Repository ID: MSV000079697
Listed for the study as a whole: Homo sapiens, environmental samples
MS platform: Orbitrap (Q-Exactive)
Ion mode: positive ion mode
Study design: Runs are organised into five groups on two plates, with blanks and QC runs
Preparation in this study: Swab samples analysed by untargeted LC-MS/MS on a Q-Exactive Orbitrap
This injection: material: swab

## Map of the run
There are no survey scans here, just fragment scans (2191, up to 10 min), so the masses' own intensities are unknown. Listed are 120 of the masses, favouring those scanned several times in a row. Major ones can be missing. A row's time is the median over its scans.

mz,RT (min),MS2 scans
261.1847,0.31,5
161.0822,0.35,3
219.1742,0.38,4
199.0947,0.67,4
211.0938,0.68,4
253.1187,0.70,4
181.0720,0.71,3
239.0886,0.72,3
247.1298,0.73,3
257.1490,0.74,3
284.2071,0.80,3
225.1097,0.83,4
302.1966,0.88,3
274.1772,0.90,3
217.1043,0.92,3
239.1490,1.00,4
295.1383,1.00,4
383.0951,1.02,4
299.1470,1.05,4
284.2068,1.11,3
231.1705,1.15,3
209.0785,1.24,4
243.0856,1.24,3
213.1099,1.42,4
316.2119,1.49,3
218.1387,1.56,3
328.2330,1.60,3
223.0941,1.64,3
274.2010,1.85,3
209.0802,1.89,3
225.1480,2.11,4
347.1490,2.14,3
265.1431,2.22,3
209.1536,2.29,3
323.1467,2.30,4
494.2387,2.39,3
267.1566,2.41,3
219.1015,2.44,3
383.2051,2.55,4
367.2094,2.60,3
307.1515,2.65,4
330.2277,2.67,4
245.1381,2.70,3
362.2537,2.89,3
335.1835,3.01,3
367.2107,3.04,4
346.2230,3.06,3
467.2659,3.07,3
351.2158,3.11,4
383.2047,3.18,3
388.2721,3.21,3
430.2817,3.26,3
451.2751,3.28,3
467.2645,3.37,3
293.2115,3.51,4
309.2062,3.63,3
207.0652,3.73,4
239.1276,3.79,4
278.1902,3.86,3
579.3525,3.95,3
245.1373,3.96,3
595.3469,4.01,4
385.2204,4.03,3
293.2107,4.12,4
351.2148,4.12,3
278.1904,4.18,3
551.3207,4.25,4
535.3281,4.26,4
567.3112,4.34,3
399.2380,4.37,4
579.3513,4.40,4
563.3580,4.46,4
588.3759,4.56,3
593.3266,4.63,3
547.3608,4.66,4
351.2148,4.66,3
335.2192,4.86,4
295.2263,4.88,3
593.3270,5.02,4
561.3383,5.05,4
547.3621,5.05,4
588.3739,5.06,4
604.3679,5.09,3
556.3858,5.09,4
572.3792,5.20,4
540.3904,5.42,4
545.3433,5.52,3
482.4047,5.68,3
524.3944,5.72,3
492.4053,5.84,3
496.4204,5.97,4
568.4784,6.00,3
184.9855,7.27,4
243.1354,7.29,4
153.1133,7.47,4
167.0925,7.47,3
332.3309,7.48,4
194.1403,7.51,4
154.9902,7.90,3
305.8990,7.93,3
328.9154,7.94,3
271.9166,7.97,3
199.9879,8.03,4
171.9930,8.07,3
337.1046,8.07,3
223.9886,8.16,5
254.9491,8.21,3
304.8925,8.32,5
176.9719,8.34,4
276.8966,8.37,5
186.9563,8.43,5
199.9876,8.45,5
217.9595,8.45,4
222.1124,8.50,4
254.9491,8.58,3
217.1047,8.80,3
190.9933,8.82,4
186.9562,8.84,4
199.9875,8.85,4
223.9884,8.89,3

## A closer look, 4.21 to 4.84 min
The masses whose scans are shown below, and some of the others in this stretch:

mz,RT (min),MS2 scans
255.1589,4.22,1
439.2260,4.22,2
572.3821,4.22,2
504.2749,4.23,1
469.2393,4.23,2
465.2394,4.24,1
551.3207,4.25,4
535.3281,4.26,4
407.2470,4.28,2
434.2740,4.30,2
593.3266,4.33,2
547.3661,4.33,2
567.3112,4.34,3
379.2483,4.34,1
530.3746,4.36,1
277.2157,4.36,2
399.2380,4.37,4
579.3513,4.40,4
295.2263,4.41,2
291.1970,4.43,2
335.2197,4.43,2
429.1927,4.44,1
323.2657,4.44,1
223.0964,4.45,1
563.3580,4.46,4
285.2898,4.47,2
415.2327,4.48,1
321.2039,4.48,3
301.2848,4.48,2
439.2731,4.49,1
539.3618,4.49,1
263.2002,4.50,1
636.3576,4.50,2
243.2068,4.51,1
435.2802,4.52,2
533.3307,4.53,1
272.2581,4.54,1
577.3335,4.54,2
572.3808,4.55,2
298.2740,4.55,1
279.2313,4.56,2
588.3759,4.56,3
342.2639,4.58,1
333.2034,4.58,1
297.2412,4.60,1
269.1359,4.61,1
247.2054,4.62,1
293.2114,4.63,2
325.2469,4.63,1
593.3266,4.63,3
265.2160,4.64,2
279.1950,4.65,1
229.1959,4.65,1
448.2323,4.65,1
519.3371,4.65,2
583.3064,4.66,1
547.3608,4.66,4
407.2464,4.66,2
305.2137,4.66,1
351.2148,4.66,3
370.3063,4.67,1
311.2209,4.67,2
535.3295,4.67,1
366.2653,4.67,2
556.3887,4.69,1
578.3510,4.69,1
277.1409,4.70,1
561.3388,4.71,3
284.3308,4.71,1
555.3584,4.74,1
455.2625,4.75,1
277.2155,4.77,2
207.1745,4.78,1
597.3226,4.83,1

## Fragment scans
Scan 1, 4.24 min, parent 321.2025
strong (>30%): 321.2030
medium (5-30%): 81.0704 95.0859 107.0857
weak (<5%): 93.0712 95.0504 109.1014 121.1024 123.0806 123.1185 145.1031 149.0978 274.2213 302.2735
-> Best ion formula, uncertain: C14H29N2O6+. The call may need more than this one scan.

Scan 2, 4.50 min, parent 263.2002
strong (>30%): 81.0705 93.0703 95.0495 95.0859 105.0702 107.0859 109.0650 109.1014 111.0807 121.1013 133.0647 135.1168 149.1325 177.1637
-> Ion formula C17H27O2+; adduct and structure open.
Peaks: m/z 81.0705 C6H9+; m/z 93.0703 C7H9+; m/z 95.0495 C6H7O+; m/z 95.0859 C7H11+; m/z 105.0702 C8H9+; m/z 107.0859 C8H11+; m/z 109.0650 C7H9O+; m/z 109.1014 C8H13+; m/z 111.0807 C7H11O+; m/z 133.0647 C9H9O+; m/z 135.1168 C10H15+; m/z 149.1325 C11H17+; m/z 177.1637 C13H21+ (loss of C4H6O2)

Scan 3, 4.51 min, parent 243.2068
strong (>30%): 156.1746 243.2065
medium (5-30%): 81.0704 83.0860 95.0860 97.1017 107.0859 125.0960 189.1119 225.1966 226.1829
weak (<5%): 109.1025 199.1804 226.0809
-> Ion formula C13H27N2O2+; adduct and structure open.
Peaks: m/z 81.0704 C6H9+; m/z 83.0860 C6H11+; m/z 95.0860 C7H11+; m/z 97.1017 C7H13+; m/z 107.0859 C8H11+; m/z 156.1746 C10H22N+ (loss of C3H5NO2); m/z 199.1804 C11H23N2O+ (loss of C2H4O); m/z 225.1966 C13H25N2O+ (loss of H2O); m/z 243.2065 precursor

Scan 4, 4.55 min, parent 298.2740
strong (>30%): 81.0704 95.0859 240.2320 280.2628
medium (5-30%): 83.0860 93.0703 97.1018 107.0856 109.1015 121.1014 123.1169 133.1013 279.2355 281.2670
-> Ion formula C18H36NO2+; adduct and structure open.
Peaks: m/z 81.0704 C6H9+; m/z 83.0860 C6H11+; m/z 93.0703 C7H9+; m/z 95.0859 C7H11+; m/z 97.1018 C7H13+; m/z 107.0856 C8H11+; m/z 109.1015 C8H13+; m/z 123.1169 C9H15+; m/z 133.1013 C10H13+; m/z 240.2320 C15H30NO+ (loss of C3H6O); m/z 280.2628 C18H34NO+ (loss of H2O)

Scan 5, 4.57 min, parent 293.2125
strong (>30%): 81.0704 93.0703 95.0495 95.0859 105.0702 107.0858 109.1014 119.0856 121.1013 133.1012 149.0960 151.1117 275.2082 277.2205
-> Fragments with one fitting formula: 151.1117 C10H15O+, 149.0960 C10H13O+, 133.1012 C10H13+, 119.0856 C9H11+, 109.1014 C8H13+, 107.0858 C8H11+, 105.0702 C8H9+, 95.0859 C7H11+, 95.0495 C6H7O+, 93.0703 C7H9+, 81.0704 C6H9+.

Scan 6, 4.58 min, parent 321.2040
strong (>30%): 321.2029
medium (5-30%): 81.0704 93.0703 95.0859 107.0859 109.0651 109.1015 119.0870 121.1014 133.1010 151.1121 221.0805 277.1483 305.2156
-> Best ion formula, uncertain: C17H30NaO4+. Another ion of the same compound would help confirm this.

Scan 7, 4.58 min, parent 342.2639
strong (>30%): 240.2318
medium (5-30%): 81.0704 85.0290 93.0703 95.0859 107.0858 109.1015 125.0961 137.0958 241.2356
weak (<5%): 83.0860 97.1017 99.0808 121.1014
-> Ion formula C19H36NO4+; adduct and structure open.
Peaks: m/z 81.0704 C6H9+; m/z 83.0860 C6H11+; m/z 85.0290 C4H5O2+; m/z 93.0703 C7H9+; m/z 95.0859 C7H11+; m/z 97.1017 C7H13+; m/z 99.0808 C6H11O+; m/z 107.0858 C8H11+; m/z 109.1015 C8H13+; m/z 137.0958 C9H13O+; m/z 240.2318 C15H30NO+

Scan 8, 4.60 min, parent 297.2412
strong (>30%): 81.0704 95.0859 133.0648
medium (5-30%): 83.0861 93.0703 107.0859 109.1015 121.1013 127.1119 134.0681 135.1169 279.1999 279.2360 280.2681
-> Best ion formula, uncertain: C18H33O3+. This scan alone may not settle the call.
Peaks: m/z 81.0704 C6H9+; m/z 83.0861 C6H11+; m/z 93.0703 C7H9+; m/z 95.0859 C7H11+; m/z 107.0859 C8H11+; m/z 109.1015 C8H13+; m/z 127.1119 C8H15O+; m/z 133.0648 C9H9O+; m/z 135.1169 C10H15+

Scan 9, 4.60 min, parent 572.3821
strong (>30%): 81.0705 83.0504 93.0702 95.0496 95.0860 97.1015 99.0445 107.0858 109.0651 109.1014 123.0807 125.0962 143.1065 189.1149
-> Best ion formula, uncertain: C30H54NO9+. The call may need more than this one scan.
Peaks: m/z 81.0705 C6H9+; m/z 93.0702 C7H9+; m/z 95.0496 C6H7O+; m/z 95.0860 C7H11+; m/z 97.1015 C7H13+; m/z 99.0445 C5H7O2+; m/z 107.0858 C8H11+; m/z 109.0651 C7H9O+; m/z 109.1014 C8H13+; m/z 143.1065 C8H15O2+; m/z 189.1149 C12H15NO+•

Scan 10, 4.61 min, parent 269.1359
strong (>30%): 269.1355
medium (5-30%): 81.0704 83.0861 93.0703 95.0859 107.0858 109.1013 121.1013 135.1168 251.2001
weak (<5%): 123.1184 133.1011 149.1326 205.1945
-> Best ion formula, uncertain: C12H22NaO5+.
Peaks: m/z 81.0704 C6H9+; m/z 83.0861 C6H11+; m/z 93.0703 C7H9+; m/z 95.0859 C7H11+; m/z 107.0858 C8H11+; m/z 109.1013 C8H13+; m/z 133.1011 C10H13+; m/z 135.1168 C10H15+; m/z 149.1326 C11H17+; m/z 269.1355 precursor

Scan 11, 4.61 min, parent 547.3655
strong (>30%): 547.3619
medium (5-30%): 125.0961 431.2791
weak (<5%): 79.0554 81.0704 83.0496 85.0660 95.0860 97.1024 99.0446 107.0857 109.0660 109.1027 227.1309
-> Fragments with one fitting formula: 107.0857 C8H11+, 99.0446 C5H7O2+, 95.0860 C7H11+, 83.0496 C5H7O+, 81.0704 C6H9+.

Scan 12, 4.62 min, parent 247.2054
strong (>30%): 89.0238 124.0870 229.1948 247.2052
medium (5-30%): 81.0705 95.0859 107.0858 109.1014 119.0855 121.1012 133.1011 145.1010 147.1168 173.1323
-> Ion formula C17H27O+; adduct and structure open.
Peaks: m/z 81.0705 C6H9+; m/z 95.0859 C7H11+; m/z 107.0858 C8H11+; m/z 109.1014 C8H13+; m/z 119.0855 C9H11+; m/z 133.1011 C10H13+; m/z 145.1010 C11H13+; m/z 147.1168 C11H15+; m/z 173.1323 C13H17+ (loss of C4H10O); m/z 229.1948 C17H25+ (loss of H2O); m/z 247.2052 precursor

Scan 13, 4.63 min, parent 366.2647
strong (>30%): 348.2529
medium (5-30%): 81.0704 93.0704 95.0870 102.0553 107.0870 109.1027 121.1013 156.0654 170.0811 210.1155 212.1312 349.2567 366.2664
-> Best ion formula, uncertain: C21H36NO4+. This scan alone may not settle the call.
Peaks: m/z 81.0704 C6H9+; m/z 93.0704 C7H9+; m/z 102.0553 C4H8NO2+; m/z 156.0654 C7H10NO3+; m/z 170.0811 C8H12NO3+; m/z 348.2529 C21H34NO3+ (loss of H2O); m/z 366.2664 precursor

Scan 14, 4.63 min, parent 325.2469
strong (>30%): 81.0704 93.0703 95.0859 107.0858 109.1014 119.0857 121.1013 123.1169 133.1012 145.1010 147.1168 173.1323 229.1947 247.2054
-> Best ion formula, uncertain: C18H33N2O3+. The call may need more than this one scan.
Peaks: m/z 81.0704 C6H9+; m/z 93.0703 C7H9+; m/z 95.0859 C7H11+; m/z 107.0858 C8H11+; m/z 109.1014 C8H13+; m/z 119.0857 C9H11+; m/z 123.1169 C9H15+; m/z 133.1012 C10H13+; m/z 145.1010 C11H13+; m/z 147.1168 C11H15+; m/z 173.1323 C13H17+; m/z 229.1947 C17H25+; m/z 247.2054 C17H27O+ (loss of CH6N2O2)

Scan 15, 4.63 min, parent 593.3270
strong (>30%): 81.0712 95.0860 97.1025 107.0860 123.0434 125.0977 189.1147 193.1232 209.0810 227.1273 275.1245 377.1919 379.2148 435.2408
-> Best ion formula, uncertain: C30H50NaO10+. Another ion of the same compound would help confirm this.

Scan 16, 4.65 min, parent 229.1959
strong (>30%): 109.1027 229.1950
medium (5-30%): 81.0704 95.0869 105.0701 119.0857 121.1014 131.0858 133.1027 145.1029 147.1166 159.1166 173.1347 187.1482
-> Mass differences fit C3H6 to 187.1482. Fragments with one fitting formula: 159.1166 C12H15+, 147.1166 C11H15+, 131.0858 C10H11+, 119.0857 C9H11+, 105.0701 C8H9+, 81.0704 C6H9+.

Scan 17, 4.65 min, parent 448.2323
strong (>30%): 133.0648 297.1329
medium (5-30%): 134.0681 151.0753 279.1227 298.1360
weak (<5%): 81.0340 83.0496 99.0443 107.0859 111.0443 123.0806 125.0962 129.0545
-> Likely formula C24H30O7 ([M+NH4]+, ion C24H34NO7+).
Peaks: m/z 81.0340 C5H5O+; m/z 133.0648 C9H9O+; m/z 151.0753 C9H11O2+; m/z 279.1227 C15H19O5+; m/z 297.1329 C15H21O6+

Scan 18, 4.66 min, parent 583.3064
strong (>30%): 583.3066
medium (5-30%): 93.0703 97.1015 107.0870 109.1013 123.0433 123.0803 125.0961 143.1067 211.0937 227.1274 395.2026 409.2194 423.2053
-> Best ion formula, uncertain: C28H48NaO11+.
Peaks: m/z 93.0703 C7H9+; m/z 97.1015 C7H13+; m/z 109.1013 C8H13+; m/z 123.0433 C7H7O2+; m/z 143.1067 C8H15O2+; m/z 211.0937 C9H16NaO4+; m/z 227.1274 C12H19O4+; m/z 395.2026 C19H32NaO7+; m/z 409.2194 C20H34NaO7+; m/z 583.3066 precursor

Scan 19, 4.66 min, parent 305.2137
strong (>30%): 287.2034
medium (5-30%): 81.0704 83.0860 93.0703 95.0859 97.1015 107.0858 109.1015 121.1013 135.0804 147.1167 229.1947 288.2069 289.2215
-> Candidate ion formulas, none certain: C16H33O3S+, score 0.80. If right, neutral C16H32O3S, [M+H]+. If C16H33O3S+: peaks explained: 287.2034 C16H31O2S+, 147.1167 C11H15+, 135.0804 C9H11O+, 109.1015 C8H13+, 107.0858 C8H11+, 97.1015 C7H13+, 95.0859 C7H11+, 93.0703 C7H9+, 83.0860 C6H11+, 81.0704 C6H9+. Mass differences fit H2O to 287.2034.

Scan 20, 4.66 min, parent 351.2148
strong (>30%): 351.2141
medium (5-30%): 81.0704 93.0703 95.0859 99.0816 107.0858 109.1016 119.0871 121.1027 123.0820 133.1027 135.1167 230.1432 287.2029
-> Fragments with one fitting formula: 135.1167 C10H15+, 109.1016 C8H13+, 107.0858 C8H11+, 95.0859 C7H11+, 93.0703 C7H9+, 81.0704 C6H9+.

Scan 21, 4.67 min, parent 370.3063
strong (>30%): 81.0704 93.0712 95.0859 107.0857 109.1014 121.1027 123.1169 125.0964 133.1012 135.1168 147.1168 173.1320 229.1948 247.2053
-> Best ion formula, uncertain: C23H41NNaO+. Another ion of the same compound would help confirm this.
Peaks: m/z 81.0704 C6H9+; m/z 95.0859 C7H11+; m/z 107.0857 C8H11+; m/z 109.1014 C8H13+; m/z 123.1169 C9H15+; m/z 133.1012 C10H13+; m/z 135.1168 C10H15+; m/z 147.1168 C11H15+; m/z 173.1320 C13H17+; m/z 229.1948 C17H25+; m/z 247.2053 C17H27O+

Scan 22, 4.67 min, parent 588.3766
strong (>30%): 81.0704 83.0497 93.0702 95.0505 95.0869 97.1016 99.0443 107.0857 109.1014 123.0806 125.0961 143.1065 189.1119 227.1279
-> Best ion formula, uncertain: C30H54NO10+.
Peaks: m/z 81.0704 C6H9+; m/z 83.0497 C5H7O+; m/z 93.0702 C7H9+; m/z 97.1016 C7H13+; m/z 99.0443 C5H7O2+; m/z 107.0857 C8H11+; m/z 109.1014 C8H13+; m/z 143.1065 C8H15O2+; m/z 189.1119 C9H17O4+; m/z 227.1279 C12H19O4+

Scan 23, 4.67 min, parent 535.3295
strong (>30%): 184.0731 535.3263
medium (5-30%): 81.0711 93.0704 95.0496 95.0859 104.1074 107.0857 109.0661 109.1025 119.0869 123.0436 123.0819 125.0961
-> Fragments with one fitting formula: 107.0857 C8H11+, 104.1074 C5H14NO+, 95.0859 C7H11+, 95.0496 C6H7O+, 93.0704 C7H9+. Possible markers: 104.1074 (choline).

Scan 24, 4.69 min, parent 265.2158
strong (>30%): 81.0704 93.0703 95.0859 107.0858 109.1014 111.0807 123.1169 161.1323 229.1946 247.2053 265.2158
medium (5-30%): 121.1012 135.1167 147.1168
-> Ion formula C17H29O2+; adduct and structure open.
Peaks: m/z 81.0704 C6H9+; m/z 93.0703 C7H9+; m/z 95.0859 C7H11+; m/z 107.0858 C8H11+; m/z 109.1014 C8H13+; m/z 111.0807 C7H11O+; m/z 123.1169 C9H15+; m/z 135.1167 C10H15+; m/z 147.1168 C11H15+; m/z 161.1323 C12H17+; m/z 229.1946 C17H25+ (loss of 2 H2O); m/z 247.2053 C17H27O+ (loss of H2O); m/z 265.2158 precursor

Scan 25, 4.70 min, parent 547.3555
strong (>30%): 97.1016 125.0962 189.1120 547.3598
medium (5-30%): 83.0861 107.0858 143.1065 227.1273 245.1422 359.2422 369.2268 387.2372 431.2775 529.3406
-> Fragments with one fitting formula: 143.1065 C8H15O2+, 107.0858 C8H11+, 97.1016 C7H13+, 83.0861 C6H11+.

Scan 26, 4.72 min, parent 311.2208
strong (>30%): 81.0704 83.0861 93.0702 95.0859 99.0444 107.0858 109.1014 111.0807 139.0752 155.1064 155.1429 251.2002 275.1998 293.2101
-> Ion formula C18H31O4+; adduct and structure open.
Peaks: m/z 81.0704 C6H9+; m/z 83.0861 C6H11+; m/z 93.0702 C7H9+; m/z 95.0859 C7H11+; m/z 99.0444 C5H7O2+; m/z 107.0858 C8H11+; m/z 109.1014 C8H13+; m/z 111.0807 C7H11O+; m/z 139.0752 C8H11O2+; m/z 155.1064 C9H15O2+; m/z 155.1429 C10H19O+; m/z 251.2002 C16H27O2+ (loss of C2H4O2); m/z 275.1998 C18H27O2+ (loss of 2 H2O); m/z 293.2101 C18H29O3+ (loss of H2O)
Candidates for C18H30O4 [M+H]+, with the chance of each: Sterebin A, CC(=O)C=CC1C(C)(O)C(O)C(O)C2C(C)(C)CCCC21C, p=0.10; none of these, p=0.90

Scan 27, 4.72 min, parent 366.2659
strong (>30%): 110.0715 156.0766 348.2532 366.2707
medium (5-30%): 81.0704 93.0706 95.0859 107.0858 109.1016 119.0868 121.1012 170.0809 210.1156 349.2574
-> Fragments with one fitting formula: 156.0766 C6H10N3O2+, 110.0715 C5H8N3+, 109.1016 C8H13+, 107.0858 C8H11+, 95.0859 C7H11+, 81.0704 C6H9+. Possible markers: 110.0715 (histidine immonium).

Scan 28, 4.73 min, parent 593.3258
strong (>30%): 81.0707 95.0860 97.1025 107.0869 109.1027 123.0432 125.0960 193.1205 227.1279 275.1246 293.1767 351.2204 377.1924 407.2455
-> Fragments with one fitting formula: 95.0860 C7H11+.

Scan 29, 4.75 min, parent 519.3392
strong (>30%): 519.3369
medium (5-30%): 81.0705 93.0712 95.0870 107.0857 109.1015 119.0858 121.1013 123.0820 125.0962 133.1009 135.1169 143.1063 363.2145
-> Fragments with one fitting formula: 135.1169 C10H15+, 133.1009 C10H13+, 119.0858 C9H11+, 109.1015 C8H13+, 107.0857 C8H11+, 81.0705 C6H9+.

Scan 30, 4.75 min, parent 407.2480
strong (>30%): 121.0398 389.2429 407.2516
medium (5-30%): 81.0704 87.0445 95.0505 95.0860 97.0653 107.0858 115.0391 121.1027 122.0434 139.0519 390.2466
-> Fragments with one fitting formula: 115.0391 C5H7O3+, 107.0858 C8H11+, 97.0653 C6H9O+, 95.0860 C7H11+, 87.0445 C4H7O2+, 81.0704 C6H9+.

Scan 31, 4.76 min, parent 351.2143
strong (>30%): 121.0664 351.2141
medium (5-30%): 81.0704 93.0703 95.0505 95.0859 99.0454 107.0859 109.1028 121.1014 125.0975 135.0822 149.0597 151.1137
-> Best ion formula, uncertain: C18H32NaO5+. The call may need more than this one scan.

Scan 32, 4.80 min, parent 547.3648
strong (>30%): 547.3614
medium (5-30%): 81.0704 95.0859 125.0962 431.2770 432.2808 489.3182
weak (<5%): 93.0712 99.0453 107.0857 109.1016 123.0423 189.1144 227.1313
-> Fragments with one fitting formula: 109.1016 C8H13+, 107.0857 C8H11+, 95.0859 C7H11+, 81.0704 C6H9+.

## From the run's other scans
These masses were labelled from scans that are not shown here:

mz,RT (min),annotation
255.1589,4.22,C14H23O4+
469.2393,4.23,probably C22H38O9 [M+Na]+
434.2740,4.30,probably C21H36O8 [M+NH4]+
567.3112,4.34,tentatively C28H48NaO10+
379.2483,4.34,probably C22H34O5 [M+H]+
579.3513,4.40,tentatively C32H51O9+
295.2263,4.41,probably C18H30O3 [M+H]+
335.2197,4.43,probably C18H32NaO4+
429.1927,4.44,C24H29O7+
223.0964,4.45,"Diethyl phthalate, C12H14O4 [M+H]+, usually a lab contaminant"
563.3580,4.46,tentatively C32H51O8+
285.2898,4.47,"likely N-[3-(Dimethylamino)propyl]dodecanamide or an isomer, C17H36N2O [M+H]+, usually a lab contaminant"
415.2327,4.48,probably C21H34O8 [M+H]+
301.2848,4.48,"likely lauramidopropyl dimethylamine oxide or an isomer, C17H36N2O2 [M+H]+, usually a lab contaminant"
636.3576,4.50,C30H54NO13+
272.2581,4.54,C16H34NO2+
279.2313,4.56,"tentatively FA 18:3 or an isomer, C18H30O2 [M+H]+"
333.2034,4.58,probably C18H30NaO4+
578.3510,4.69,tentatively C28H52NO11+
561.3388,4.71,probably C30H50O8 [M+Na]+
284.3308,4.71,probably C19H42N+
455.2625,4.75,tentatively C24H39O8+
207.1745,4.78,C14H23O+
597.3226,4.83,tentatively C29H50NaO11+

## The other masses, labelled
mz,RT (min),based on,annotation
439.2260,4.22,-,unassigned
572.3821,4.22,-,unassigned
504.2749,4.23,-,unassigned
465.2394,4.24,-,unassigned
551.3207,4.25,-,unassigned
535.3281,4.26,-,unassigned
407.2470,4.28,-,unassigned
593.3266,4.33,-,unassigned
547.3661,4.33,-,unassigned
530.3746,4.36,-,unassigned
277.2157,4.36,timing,probably [M+H-H2O]+ of the molecule that gives 295.2263 (C18H30O3)
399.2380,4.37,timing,probably [M+H-H2O]+ of the molecule that gives 434.2740 (C21H36O8)
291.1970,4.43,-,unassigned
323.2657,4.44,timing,"probably [M+Na]+ of the molecule that gives 301.2848 (likely lauramidopropyl dimethylamine oxide or an isomer), usually a lab contaminant"
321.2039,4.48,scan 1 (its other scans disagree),tentatively C14H29N2O6+
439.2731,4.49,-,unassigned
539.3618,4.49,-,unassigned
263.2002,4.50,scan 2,C17H27O2+
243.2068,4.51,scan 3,C13H27N2O2+
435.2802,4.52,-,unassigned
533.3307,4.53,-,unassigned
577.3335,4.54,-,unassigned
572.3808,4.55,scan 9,tentatively C30H54NO9+
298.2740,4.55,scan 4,C18H36NO2+
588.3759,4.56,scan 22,tentatively C30H54NO10+
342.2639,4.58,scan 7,C19H36NO4+
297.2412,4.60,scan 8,tentatively C18H33O3+
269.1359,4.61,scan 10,tentatively C12H22NaO5+
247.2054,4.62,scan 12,C17H27O+
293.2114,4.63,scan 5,unassigned
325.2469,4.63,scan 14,tentatively C18H33N2O3+
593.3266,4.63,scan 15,tentatively C30H50NaO10+
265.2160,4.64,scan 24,C17H29O2+
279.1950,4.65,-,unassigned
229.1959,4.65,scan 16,unassigned
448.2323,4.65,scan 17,probably C24H30O7 [M+NH4]+
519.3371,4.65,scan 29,unassigned
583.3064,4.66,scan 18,tentatively C28H48NaO11+
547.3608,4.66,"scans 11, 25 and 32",unassigned
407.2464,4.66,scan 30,unassigned
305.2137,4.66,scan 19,unassigned
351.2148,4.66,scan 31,tentatively C18H32NaO5+
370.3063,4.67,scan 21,tentatively C23H41NNaO+
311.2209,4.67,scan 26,C18H31O4+
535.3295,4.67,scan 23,unassigned
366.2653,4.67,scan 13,tentatively C21H36NO4+
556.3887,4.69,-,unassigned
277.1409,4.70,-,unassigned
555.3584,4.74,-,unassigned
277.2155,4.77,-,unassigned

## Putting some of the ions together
- At 4.30 min, 2 masses probably come from one molecule, C21H36O8: 434.2740 [M+NH4]+ and 399.2380 [M+H-H2O]+.
- At 4.41 min, 2 masses probably come from one molecule, C18H30O3: 295.2263 [M+H]+ and 277.2157 [M+H-H2O]+.
- At 4.48 min, 2 masses probably come from one molecule, likely lauramidopropyl dimethylamine oxide or an isomer (C17H36N2O2), usually a lab contaminant: 301.2848 [M+H]+ and 323.2657 [M+Na]+.